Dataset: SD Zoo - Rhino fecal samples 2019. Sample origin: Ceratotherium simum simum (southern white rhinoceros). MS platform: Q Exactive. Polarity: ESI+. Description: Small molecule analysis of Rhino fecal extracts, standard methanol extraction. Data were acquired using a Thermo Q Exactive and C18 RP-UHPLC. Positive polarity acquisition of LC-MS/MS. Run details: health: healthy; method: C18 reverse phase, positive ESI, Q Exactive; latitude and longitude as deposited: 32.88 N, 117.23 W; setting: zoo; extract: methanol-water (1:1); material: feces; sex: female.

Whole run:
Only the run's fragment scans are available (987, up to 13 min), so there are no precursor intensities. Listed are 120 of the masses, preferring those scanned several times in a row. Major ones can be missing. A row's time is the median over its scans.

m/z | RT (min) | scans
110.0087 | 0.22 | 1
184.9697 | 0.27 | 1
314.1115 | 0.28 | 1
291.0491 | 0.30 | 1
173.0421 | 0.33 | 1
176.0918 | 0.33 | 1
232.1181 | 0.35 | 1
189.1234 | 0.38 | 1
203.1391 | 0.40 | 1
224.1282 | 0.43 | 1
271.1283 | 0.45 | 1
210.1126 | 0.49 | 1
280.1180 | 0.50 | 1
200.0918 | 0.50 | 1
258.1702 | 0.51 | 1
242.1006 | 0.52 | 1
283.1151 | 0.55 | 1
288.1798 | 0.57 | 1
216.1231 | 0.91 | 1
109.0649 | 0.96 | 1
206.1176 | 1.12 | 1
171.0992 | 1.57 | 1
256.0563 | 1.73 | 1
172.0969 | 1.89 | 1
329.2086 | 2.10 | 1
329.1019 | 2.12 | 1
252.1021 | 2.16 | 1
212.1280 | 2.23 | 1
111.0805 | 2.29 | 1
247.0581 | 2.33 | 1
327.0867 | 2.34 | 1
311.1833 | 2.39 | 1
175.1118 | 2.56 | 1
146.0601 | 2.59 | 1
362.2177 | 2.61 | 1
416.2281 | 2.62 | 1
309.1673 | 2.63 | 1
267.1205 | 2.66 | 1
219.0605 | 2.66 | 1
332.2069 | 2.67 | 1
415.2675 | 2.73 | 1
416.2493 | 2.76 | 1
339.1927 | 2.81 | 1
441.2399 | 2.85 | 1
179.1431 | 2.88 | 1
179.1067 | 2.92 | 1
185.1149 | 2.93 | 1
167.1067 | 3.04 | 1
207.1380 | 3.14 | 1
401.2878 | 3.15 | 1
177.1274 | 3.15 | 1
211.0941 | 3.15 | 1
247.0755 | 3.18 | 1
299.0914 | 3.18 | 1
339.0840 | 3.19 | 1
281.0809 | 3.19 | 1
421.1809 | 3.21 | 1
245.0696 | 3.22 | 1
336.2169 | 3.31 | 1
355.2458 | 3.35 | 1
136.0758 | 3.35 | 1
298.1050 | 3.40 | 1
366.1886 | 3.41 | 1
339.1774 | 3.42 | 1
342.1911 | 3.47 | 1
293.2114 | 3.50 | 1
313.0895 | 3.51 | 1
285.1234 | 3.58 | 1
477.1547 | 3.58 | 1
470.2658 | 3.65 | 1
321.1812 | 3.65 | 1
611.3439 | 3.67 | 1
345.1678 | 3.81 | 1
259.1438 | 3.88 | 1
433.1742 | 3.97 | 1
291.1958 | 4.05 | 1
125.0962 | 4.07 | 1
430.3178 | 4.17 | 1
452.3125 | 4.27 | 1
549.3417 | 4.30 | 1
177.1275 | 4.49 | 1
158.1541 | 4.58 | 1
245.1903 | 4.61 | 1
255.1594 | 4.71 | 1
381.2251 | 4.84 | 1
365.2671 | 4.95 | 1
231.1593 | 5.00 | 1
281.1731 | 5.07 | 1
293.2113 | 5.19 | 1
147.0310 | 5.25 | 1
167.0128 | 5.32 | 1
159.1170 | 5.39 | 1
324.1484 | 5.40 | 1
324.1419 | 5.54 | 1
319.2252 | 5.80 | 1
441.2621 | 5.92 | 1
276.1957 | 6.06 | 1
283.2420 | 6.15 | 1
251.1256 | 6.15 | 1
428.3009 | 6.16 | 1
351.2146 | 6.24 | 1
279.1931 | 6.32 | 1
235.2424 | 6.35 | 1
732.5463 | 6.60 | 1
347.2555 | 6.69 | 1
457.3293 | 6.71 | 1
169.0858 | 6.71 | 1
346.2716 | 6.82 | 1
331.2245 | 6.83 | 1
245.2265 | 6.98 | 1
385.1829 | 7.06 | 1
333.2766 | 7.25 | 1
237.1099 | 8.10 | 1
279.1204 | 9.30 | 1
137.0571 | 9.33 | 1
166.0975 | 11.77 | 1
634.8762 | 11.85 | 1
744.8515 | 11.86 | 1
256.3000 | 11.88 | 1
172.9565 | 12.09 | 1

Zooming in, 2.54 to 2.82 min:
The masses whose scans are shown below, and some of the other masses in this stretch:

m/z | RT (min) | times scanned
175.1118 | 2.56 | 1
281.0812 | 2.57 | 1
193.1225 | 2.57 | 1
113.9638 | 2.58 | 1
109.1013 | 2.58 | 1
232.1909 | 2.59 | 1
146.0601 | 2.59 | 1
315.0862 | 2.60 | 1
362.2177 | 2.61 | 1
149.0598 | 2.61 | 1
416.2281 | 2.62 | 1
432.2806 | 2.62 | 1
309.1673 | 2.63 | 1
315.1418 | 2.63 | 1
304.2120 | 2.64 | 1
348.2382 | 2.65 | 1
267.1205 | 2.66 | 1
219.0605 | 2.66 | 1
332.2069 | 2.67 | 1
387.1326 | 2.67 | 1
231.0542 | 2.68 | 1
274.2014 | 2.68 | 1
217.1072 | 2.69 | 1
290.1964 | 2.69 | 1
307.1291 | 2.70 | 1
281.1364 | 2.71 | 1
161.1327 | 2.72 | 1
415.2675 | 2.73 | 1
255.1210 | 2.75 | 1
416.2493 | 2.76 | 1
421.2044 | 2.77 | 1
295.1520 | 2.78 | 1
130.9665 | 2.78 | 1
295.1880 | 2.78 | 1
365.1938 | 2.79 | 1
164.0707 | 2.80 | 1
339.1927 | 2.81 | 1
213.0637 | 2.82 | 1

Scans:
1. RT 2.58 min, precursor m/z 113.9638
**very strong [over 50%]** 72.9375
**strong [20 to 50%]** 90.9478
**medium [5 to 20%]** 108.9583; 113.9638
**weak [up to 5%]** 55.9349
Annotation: Likely iron adduct ion: FeC2H4NO+.

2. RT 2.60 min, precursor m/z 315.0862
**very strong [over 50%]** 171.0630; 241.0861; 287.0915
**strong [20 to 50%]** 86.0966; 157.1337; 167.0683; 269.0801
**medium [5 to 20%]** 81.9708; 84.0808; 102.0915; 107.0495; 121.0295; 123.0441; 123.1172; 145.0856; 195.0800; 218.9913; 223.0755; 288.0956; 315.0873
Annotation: Precursor loses CO to 287.0915, CH2O2 to 269.0801, C2H2O3 to 241.0861. Low-mass fragments fit 157.1337 C8H17N2O+, 145.0856 C7H13O3+, 123.0441 C7H7O2+, 107.0495 C7H7O+, 102.0915 C5H12NO+, 86.0966 C5H12N+, 84.0808 C5H10N+. No confident formula. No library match.

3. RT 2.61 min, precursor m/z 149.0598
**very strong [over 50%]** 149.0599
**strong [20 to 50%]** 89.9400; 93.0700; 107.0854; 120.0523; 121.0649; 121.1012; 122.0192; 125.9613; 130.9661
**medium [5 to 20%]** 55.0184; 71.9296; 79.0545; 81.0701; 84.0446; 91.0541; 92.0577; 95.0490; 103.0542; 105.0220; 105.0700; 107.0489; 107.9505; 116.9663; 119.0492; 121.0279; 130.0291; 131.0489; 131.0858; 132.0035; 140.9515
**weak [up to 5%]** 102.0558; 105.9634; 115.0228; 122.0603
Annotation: Composition C9H9O2+; not identified further. Possibly formed in the source.

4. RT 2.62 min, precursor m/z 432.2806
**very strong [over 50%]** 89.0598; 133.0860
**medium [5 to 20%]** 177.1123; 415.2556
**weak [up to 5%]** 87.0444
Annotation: [M+NH4]+ of C18H38O10, probably Nonaethylene glycol, OCCOCCOCCOCCOCCOCCOCCOCCOCCO. Class: Organooxygen compounds.
Ranked candidates for C18H38O10 [M+NH4]+:
- Nonaethylene glycol, OCCOCCOCCOCCOCCOCCOCCOCCOCCO, p=0.87
- not listed, p=0.13
Annotated peaks:
- 415.2556: C18H39O10+
- 177.1123: C8H17O4+ from *CCOCCOCCOCCO
- 133.0860: C6H13O3+ from *CCOCCOCCO
- 89.0598: C4H9O2+ from *CCOCCO
- 87.0444: C4H7O2+

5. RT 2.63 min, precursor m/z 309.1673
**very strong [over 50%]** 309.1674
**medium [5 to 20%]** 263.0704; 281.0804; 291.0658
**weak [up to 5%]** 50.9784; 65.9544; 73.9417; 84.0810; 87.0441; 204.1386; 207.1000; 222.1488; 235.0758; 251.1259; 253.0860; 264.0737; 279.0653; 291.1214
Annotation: Composition C15H26NaO5+; not identified further. Another ion of the same compound would help confirm this.

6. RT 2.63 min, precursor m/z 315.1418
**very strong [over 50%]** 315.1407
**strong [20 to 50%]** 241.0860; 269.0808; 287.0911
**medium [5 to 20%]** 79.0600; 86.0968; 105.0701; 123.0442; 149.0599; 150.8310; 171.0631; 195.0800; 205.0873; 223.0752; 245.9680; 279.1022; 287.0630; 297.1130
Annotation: Low-mass fragments fit 123.0442 C7H7O2+, 105.0701 C8H9+, 86.0968 C5H12N+. No confident formula. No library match.

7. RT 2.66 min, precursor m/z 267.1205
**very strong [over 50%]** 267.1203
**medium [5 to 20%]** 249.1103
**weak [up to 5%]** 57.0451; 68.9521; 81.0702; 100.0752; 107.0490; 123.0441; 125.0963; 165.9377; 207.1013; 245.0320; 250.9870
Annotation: Tentative composition C12H20NaO5+. The call may need more than this one scan.
Annotated peaks:
- 267.1203: precursor
- 249.1103: C12H18NaO4+
- 207.1013: C12H15O3+
- 125.0963: C8H13O+
- 123.0441: C7H7O2+
- 107.0490: C7H7O+
- 81.0702: C6H9+

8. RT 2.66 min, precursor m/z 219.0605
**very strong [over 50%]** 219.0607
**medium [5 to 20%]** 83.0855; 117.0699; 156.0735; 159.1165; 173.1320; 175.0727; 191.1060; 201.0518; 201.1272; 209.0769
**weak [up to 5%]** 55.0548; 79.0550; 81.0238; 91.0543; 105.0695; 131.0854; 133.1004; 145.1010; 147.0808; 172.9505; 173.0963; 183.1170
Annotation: Low-mass fragments fit 131.0854 C10H11+, 117.0699 C9H9+, 105.0695 C8H9+, 91.0543 C7H7+. No confident formula. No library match.

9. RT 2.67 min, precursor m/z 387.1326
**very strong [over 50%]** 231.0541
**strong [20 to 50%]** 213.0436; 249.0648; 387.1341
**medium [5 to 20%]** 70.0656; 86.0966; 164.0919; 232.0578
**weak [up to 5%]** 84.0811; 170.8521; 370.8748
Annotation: Low-mass fragments fit 164.0919 C6H14NO4+, 86.0966 C5H12N+, 70.0656 C4H8N+. No confident formula. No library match.

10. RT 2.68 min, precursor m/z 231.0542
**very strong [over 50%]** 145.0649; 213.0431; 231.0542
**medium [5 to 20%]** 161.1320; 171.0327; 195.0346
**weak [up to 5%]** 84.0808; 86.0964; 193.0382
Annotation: Likely calcium adduct ion: CaC8H15O5+.

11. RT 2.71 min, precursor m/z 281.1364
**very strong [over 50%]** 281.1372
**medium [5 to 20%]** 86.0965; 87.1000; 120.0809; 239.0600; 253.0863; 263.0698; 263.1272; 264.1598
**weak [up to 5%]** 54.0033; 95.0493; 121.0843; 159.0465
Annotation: Low-mass fragments fit 120.0809 C8H10N+, 95.0493 C6H7O+, 86.0965 C5H12N+. No confident formula. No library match.

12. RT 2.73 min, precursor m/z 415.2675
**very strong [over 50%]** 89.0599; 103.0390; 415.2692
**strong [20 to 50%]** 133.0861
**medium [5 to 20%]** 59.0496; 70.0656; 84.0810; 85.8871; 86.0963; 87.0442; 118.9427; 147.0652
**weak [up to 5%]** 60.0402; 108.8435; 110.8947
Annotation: Low-mass fragments fit 147.0652 C6H11O4+, 133.0861 C6H13O3+, 103.0390 C4H7O3+, 89.0599 C4H9O2+, 87.0442 C4H7O2+, 86.0963 C5H12N+, 84.0810 C5H10N+, 70.0656 C4H8N+, 59.0496 C3H7O+. No confident formula. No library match.

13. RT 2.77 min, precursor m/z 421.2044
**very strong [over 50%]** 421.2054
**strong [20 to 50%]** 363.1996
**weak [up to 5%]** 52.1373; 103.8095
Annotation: C17H34NaO10+; most likely C17H34O10 as [M+Na]+. No structure assigned. Another ion of the same compound would help confirm this.
Annotated peaks:
- 421.2054: precursor
- 363.1996: C15H32NaO8+

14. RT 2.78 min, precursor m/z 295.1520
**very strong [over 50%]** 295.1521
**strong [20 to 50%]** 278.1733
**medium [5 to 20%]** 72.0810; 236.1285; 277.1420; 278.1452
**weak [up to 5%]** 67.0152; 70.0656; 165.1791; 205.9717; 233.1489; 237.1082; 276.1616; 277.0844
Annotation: Precursor loses H2O to 277.1420. Low-mass fragments fit 72.0810 C4H10N+, 70.0656 C4H8N+. No confident formula. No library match.

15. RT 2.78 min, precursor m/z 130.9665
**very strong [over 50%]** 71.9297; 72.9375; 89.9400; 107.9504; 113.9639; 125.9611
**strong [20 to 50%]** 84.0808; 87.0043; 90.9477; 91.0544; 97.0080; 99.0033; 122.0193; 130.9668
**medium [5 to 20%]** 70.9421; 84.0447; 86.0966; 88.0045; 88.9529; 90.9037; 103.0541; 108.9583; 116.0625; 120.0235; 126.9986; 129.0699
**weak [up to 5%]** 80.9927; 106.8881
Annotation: Likely iron adduct ion: FeC2H5NO2+.

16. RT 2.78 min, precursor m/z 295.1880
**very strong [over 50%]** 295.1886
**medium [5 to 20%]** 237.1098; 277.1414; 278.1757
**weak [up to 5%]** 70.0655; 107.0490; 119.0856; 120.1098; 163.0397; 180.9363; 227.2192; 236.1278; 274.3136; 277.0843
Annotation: Low-mass fragments fit 70.0655 C4H8N+. No confident formula. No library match.

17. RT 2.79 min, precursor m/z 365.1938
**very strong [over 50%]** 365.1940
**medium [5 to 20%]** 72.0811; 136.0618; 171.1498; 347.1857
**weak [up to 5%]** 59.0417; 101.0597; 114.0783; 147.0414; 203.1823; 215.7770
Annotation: Tentative composition C18H30NaO6+. This scan alone may not settle the call.

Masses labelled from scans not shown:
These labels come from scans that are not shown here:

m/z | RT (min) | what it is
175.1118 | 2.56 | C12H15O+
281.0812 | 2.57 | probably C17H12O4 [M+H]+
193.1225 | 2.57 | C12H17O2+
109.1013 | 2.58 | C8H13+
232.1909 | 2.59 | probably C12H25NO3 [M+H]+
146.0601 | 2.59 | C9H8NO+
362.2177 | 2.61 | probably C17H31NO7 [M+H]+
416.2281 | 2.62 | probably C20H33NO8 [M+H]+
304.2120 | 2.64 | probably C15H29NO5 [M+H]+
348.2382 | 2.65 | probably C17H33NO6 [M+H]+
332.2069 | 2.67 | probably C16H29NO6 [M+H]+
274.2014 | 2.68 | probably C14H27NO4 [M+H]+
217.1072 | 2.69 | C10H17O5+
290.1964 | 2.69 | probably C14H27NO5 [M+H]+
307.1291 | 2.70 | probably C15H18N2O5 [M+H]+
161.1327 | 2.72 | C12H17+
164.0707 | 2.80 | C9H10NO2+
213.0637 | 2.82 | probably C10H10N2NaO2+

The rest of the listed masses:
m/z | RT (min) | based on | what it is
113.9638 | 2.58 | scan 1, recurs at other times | probably an iron adduct ion (perhaps background, or a peak's tail)
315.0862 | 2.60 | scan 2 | no label
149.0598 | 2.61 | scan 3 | probably C9H9O2+
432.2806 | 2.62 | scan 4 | likely Nonaethylene glycol, C18H38O10 [M+NH4]+, usually a lab contaminant
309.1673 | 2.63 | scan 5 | probably C15H26NaO5+
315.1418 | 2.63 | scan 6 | no label
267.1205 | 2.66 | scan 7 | tentatively C12H20NaO5+
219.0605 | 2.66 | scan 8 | no label
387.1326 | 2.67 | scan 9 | no label
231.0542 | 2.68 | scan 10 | probably a calcium adduct ion
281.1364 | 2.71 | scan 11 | no label
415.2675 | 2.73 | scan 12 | no label
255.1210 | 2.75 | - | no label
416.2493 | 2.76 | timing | probably [M+NH4]+ of the molecule that gives 421.2044 (C17H34O10)
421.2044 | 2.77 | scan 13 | probably C17H34O10 [M+Na]+
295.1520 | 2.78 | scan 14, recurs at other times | no label (perhaps background, or a peak's tail)
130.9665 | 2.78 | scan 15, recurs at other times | probably an iron adduct ion (perhaps background, or a peak's tail)
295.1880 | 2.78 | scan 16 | no label
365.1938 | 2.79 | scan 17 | tentatively C18H30NaO6+
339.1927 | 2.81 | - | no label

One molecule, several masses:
- At 2.77 min, 2 masses probably come from one molecule, C17H34O10: 421.2044 [M+Na]+ and 416.2493 [M+NH4]+.